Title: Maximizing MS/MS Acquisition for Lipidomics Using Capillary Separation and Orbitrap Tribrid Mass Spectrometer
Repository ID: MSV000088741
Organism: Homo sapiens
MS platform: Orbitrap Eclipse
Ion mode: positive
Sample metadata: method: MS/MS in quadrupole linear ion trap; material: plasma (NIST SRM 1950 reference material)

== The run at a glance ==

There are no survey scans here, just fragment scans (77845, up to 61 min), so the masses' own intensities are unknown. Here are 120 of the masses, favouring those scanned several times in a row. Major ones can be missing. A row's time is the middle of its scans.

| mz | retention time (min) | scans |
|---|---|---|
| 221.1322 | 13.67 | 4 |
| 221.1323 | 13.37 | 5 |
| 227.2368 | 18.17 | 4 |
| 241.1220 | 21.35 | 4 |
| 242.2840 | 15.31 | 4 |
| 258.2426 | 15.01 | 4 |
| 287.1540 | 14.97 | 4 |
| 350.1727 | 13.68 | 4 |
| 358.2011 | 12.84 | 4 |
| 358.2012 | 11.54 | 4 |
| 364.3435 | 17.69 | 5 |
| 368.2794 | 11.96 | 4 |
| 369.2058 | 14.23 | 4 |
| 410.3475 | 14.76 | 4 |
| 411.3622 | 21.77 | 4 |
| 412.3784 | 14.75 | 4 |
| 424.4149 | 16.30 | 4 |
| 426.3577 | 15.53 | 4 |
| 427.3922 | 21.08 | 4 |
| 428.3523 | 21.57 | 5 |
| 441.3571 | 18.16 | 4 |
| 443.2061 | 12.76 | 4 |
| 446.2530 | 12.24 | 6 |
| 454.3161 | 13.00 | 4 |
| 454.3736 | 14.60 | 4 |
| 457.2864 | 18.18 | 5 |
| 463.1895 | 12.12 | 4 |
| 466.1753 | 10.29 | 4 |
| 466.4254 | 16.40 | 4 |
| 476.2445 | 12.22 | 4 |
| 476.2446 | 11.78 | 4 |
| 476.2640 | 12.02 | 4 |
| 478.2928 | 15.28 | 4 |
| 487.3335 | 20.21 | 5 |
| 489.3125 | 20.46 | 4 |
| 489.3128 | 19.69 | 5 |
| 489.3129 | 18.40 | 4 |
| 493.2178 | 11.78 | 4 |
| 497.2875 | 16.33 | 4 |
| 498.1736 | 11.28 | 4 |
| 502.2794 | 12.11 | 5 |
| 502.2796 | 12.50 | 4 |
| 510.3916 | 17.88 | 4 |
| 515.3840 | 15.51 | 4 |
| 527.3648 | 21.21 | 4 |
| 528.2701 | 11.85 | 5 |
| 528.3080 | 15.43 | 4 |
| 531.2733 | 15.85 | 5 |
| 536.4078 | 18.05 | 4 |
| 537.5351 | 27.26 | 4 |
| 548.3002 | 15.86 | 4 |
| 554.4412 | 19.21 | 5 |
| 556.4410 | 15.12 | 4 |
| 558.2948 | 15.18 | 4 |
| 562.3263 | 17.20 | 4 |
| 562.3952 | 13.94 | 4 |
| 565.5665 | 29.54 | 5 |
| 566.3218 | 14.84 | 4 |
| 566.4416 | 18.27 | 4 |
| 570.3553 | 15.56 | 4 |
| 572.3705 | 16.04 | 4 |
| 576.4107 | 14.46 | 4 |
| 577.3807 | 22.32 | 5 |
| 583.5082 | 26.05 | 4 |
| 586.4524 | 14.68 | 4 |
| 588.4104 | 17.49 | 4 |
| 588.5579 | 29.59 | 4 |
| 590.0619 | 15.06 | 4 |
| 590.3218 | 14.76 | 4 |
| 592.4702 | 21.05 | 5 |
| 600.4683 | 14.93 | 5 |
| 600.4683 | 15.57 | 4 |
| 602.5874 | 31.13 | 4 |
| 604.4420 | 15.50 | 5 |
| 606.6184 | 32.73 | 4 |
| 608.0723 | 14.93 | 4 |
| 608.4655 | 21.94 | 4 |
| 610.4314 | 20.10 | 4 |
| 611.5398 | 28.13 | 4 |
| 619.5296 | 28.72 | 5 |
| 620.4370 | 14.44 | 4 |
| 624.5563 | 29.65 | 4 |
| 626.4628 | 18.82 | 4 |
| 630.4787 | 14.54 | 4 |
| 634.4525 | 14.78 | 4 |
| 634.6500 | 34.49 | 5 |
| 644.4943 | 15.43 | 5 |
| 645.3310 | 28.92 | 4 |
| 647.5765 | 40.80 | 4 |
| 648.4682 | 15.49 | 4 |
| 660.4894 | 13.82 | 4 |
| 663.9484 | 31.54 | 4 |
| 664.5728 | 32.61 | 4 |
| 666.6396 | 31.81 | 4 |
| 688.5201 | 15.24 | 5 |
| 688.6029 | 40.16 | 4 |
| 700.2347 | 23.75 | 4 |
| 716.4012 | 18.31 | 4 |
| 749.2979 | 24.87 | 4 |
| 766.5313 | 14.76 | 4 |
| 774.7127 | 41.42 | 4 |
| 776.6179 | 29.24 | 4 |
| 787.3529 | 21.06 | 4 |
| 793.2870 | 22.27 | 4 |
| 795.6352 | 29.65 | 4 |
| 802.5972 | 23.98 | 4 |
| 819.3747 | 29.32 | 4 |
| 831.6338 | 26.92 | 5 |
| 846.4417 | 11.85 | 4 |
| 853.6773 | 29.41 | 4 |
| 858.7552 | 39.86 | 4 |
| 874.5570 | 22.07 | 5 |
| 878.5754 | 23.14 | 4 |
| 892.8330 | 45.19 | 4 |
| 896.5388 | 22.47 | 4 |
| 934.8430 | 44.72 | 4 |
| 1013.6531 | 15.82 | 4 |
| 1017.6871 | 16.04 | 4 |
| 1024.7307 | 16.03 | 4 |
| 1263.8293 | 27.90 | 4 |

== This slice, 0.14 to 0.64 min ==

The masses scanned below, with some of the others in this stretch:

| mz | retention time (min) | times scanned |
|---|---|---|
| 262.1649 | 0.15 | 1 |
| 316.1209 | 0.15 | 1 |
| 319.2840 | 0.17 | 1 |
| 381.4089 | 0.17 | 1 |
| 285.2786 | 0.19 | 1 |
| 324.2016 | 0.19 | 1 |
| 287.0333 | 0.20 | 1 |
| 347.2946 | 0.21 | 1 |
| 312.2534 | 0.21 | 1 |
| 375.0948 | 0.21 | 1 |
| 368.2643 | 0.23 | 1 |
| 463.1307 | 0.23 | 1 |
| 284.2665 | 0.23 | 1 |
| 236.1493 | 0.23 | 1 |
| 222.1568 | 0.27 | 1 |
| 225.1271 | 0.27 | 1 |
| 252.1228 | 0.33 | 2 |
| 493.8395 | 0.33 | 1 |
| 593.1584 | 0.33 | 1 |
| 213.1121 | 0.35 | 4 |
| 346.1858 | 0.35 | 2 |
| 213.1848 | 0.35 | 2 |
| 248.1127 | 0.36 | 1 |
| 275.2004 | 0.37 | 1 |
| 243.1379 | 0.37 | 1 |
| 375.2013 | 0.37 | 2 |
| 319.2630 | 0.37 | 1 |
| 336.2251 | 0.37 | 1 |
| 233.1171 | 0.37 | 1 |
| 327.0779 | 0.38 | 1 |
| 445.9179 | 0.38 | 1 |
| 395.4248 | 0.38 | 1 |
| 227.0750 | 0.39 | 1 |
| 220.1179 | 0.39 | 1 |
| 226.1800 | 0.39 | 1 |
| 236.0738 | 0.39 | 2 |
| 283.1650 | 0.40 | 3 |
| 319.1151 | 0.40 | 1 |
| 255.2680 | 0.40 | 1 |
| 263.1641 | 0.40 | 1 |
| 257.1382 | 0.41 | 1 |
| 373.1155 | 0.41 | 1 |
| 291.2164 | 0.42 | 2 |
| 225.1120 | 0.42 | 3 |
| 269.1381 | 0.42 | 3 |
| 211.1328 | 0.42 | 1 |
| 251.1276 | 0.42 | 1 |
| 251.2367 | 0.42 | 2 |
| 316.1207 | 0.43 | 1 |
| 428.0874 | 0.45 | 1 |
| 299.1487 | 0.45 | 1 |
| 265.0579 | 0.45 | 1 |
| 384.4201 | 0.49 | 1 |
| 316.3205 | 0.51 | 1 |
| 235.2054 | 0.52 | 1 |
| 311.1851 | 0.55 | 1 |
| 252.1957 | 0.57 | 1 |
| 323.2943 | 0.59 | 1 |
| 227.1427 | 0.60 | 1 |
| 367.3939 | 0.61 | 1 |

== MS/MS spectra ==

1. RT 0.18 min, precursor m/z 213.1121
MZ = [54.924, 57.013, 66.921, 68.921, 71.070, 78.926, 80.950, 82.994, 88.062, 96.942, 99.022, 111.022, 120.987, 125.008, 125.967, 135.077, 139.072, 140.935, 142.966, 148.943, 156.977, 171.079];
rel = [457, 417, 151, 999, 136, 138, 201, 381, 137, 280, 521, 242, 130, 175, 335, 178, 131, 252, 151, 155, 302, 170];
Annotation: Ion formula probably C11H17O4+. Some main peaks are unassigned, so the spectrum may be mixed.

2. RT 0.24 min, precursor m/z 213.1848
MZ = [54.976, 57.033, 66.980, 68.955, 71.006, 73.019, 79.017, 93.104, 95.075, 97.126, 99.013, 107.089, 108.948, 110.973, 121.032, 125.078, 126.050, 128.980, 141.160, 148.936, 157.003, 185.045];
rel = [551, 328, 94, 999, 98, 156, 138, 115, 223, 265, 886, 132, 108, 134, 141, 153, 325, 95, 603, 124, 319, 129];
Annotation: Ion formula probably C13H25O2+. Some main peaks are unassigned, so the spectrum may be mixed.

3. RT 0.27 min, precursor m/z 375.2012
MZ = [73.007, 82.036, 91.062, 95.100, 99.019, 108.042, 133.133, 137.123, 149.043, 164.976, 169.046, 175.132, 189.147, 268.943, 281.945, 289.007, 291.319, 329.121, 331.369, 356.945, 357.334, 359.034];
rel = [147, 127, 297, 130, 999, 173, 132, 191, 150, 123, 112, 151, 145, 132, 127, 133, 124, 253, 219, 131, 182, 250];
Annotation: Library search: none. No formula scored well.

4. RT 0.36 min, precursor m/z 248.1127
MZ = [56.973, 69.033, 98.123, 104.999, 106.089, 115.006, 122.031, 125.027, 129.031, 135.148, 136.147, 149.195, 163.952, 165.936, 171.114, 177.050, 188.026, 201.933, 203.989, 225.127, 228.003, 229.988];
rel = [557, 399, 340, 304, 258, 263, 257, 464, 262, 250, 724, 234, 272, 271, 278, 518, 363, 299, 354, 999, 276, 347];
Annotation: Ion formula probably C10H18NO6+.

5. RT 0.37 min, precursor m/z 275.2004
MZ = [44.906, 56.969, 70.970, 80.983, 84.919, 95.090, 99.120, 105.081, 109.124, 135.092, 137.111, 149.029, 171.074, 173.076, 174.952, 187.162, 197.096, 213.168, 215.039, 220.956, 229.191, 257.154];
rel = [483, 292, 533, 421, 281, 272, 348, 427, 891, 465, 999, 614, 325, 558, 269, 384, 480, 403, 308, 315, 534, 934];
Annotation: Ion formula probably C18H27O2+. This scan alone may not settle the call. Some main peaks are unassigned, so the spectrum may be mixed.

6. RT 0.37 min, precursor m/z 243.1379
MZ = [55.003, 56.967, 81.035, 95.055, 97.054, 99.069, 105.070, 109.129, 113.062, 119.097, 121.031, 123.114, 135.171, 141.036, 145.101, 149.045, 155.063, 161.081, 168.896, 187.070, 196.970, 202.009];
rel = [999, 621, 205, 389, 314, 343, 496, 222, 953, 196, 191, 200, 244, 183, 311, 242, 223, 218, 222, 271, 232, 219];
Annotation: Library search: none. No formula scored well.

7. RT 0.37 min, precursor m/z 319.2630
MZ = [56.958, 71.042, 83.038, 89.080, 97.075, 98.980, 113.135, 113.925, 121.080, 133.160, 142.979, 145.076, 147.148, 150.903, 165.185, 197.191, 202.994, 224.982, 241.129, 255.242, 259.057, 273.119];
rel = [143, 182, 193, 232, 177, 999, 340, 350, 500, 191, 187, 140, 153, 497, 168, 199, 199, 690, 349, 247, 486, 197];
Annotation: Ion formula probably C21H35O2+. Some main peaks are unassigned, so the spectrum may be mixed.

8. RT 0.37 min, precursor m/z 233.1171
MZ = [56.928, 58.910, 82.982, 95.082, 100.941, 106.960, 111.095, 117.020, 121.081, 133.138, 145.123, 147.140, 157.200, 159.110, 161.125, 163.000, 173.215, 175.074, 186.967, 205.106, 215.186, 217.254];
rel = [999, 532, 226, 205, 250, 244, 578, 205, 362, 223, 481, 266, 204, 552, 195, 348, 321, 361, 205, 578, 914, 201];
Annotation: Ion formula probably C14H17O3+. This ion alone may not settle the call. Some main peaks are unassigned, so the spectrum may be mixed.

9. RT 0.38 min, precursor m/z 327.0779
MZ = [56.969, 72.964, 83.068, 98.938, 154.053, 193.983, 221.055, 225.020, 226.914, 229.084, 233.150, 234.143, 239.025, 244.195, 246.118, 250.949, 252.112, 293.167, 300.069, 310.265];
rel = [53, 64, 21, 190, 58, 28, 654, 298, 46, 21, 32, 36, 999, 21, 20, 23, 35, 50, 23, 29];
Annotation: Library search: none. Candidate ion formulas, none certain: C17H12FN2O4+ 0.26.

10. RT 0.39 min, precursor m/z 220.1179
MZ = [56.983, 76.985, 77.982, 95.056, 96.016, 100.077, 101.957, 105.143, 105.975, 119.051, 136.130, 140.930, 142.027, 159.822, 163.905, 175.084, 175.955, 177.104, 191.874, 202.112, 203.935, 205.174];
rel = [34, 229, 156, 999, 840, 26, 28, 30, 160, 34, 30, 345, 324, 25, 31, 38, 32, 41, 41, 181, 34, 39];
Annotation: Ion formula probably C9H18NO5+. This scan alone may not settle the call. Some main peaks are unassigned, so the spectrum may be mixed.

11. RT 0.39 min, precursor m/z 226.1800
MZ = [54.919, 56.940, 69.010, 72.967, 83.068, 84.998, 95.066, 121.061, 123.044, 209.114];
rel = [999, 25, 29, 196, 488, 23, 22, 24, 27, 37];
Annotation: Ion formula probably C13H24NO2+. This ion alone may not settle the call. Some main peaks are unassigned, so the spectrum may be mixed.

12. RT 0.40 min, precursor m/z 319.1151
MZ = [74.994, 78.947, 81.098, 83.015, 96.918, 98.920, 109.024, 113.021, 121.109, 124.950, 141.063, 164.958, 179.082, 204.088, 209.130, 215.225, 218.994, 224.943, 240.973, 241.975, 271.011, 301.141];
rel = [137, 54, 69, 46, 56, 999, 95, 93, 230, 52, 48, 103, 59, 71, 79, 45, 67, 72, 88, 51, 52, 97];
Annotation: Ion formula probably C15H20NaO6+. Some main peaks are unassigned, so the spectrum may be mixed.

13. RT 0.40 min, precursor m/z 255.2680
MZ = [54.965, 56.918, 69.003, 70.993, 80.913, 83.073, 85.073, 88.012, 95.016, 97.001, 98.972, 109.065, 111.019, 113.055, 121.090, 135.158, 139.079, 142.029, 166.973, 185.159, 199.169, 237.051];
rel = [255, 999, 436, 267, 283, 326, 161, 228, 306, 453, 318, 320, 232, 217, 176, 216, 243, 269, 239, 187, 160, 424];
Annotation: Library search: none. No formula scored well.

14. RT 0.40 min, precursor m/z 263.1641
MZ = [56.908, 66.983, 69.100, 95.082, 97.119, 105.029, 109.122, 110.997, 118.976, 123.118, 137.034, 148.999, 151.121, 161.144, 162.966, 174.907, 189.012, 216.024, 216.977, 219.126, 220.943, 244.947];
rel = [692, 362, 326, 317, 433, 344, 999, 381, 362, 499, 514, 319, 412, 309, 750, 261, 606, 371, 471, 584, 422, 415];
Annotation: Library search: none. No formula scored well.

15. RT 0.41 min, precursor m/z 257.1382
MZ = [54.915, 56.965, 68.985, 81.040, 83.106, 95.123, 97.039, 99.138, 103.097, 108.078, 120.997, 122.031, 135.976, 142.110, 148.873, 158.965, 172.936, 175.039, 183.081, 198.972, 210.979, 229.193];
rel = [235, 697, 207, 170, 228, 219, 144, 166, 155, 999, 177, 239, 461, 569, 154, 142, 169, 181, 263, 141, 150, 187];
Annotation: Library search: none. No formula scored well.

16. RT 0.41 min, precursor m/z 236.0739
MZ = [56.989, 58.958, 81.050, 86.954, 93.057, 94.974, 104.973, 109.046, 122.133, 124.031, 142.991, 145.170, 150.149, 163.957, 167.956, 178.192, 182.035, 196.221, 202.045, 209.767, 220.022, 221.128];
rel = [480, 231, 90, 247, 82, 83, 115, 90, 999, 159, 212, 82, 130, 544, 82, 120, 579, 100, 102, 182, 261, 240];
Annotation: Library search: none. No formula scored well.

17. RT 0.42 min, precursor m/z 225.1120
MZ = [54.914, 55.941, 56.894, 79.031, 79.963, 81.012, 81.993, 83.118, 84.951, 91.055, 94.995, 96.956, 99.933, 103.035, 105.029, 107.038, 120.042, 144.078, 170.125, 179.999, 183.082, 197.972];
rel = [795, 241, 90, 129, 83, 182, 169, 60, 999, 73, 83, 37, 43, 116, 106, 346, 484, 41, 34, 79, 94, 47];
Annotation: The ion is C12H17O4+. This scan alone may not settle the call. Some main peaks are unassigned, so the spectrum may be mixed.

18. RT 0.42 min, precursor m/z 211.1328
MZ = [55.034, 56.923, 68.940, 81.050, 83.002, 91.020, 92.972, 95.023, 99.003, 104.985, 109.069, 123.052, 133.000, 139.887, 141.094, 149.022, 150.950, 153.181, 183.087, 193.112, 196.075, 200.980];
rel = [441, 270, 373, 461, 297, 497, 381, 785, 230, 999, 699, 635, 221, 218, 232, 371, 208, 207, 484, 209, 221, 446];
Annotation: Ion formula probably C12H19O3+. Some main peaks are unassigned, so the spectrum may be mixed.

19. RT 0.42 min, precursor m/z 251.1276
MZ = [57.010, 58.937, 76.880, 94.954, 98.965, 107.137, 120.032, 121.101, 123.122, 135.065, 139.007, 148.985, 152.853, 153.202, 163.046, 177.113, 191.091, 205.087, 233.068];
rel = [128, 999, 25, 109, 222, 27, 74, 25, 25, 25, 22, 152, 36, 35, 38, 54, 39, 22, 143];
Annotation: The ion is C14H19O4+. This scan alone may not settle the call. Some main peaks are unassigned, so the spectrum may be mixed.

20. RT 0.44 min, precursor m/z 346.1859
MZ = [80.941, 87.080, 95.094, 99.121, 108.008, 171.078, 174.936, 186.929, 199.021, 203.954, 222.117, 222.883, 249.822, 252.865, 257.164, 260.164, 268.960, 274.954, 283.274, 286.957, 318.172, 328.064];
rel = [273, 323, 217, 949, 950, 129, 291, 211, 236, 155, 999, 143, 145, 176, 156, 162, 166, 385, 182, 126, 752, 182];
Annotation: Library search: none. No formula scored well.

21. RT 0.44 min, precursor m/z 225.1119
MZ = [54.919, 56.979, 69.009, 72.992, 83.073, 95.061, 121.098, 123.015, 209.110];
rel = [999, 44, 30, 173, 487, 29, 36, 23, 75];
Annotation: The ion is C12H17O4+. This scan alone may not settle the call. Some main peaks are unassigned, so the spectrum may be mixed.

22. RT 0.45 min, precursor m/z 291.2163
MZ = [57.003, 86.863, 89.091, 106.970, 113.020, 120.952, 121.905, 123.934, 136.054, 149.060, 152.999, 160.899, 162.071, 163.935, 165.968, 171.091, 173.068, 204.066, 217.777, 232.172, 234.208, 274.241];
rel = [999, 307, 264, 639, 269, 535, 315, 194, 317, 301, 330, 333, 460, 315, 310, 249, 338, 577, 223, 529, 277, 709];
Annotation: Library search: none. No formula scored well.

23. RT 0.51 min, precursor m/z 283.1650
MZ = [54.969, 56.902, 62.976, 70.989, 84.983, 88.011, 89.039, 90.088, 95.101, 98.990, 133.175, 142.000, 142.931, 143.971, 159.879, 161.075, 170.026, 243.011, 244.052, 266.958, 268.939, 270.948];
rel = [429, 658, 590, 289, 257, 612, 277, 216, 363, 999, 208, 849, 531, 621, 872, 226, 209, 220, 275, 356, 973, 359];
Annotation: Ion formula probably C14H23N2O4+. This scan alone may not settle the call. Some main peaks are unassigned, so the spectrum may be mixed.

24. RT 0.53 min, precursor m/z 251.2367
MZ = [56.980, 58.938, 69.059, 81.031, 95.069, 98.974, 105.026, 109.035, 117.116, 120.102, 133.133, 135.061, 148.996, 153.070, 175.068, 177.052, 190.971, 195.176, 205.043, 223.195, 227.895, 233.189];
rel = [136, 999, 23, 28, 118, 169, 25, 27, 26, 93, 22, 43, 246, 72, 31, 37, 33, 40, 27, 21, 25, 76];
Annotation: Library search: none. No formula scored well.

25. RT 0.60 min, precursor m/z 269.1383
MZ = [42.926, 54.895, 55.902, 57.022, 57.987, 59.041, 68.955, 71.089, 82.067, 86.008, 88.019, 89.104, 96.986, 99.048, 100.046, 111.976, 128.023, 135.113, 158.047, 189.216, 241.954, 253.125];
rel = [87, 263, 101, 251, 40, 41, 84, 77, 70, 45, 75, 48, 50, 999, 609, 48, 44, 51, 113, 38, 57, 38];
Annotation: Ion formula probably C14H21O5+. This ion alone may not settle the call. Some main peaks are unassigned, so the spectrum may be mixed.

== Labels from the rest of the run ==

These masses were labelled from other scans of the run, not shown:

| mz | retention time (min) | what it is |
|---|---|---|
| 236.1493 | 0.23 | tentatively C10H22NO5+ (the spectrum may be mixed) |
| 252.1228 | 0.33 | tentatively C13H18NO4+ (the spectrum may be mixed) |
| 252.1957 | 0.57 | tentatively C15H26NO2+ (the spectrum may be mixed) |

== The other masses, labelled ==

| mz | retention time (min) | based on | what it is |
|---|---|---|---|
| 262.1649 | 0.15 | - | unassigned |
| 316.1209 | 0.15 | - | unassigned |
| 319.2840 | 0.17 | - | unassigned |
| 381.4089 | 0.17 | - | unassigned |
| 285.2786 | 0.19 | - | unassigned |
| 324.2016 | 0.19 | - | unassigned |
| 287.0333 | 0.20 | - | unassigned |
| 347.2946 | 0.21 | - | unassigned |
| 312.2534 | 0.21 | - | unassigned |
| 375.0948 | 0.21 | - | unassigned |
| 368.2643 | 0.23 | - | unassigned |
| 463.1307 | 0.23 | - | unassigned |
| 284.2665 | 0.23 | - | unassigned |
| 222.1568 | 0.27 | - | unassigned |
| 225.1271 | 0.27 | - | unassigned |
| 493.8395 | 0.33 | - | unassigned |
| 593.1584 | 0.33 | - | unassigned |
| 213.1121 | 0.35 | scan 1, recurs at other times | tentatively C11H17O4+ (the spectrum may be mixed) (perhaps background, or a peak's tail) |
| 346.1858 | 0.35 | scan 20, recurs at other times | unassigned (perhaps background, or a peak's tail) |
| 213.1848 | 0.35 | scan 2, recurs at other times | tentatively C13H25O2+ (the spectrum may be mixed) (perhaps background, or a peak's tail) |
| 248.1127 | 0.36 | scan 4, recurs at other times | tentatively C10H18NO6+ (perhaps background, or a peak's tail) |
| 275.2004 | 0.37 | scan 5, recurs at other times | tentatively C18H27O2+ (the spectrum may be mixed) (perhaps background, or a peak's tail) |
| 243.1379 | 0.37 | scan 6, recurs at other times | unassigned (perhaps background, or a peak's tail) |
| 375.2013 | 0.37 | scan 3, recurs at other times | unassigned (perhaps background, or a peak's tail) |
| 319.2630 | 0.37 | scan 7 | tentatively C21H35O2+ (the spectrum may be mixed) |
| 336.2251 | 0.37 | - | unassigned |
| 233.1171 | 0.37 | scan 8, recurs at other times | tentatively C14H17O3+ (the spectrum may be mixed) (perhaps background, or a peak's tail) |
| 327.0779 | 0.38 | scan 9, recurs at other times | unassigned (perhaps background, or a peak's tail) |
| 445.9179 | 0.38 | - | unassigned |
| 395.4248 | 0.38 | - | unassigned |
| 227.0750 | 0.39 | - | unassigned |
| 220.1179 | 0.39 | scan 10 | tentatively C9H18NO5+ (the spectrum may be mixed) |
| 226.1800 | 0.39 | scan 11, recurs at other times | tentatively C13H24NO2+ (the spectrum may be mixed) (perhaps background, or a peak's tail) |
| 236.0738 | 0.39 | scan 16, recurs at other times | unassigned (perhaps background, or a peak's tail) |
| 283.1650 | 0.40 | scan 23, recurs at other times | tentatively C14H23N2O4+ (the spectrum may be mixed) (perhaps background, or a peak's tail) |
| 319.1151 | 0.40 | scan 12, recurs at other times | tentatively C15H20NaO6+ (the spectrum may be mixed) (perhaps background, or a peak's tail) |
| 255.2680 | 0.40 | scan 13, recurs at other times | unassigned (perhaps background, or a peak's tail) |
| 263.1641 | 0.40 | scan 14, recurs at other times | unassigned (perhaps background, or a peak's tail) |
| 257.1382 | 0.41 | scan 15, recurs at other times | unassigned (perhaps background, or a peak's tail) |
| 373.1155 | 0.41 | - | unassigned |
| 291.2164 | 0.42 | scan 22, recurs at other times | unassigned (perhaps background, or a peak's tail) |
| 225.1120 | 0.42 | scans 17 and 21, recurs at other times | probably C12H17O4+ (the spectrum may be mixed) (perhaps background, or a peak's tail) |
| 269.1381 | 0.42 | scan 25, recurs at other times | tentatively C14H21O5+ (the spectrum may be mixed) (perhaps background, or a peak's tail) |
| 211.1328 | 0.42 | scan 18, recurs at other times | tentatively C12H19O3+ (the spectrum may be mixed) (perhaps background, or a peak's tail) |
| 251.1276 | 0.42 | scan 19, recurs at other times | probably C14H19O4+ (the spectrum may be mixed) (perhaps background, or a peak's tail) |
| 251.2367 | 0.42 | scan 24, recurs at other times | unassigned (perhaps background, or a peak's tail) |
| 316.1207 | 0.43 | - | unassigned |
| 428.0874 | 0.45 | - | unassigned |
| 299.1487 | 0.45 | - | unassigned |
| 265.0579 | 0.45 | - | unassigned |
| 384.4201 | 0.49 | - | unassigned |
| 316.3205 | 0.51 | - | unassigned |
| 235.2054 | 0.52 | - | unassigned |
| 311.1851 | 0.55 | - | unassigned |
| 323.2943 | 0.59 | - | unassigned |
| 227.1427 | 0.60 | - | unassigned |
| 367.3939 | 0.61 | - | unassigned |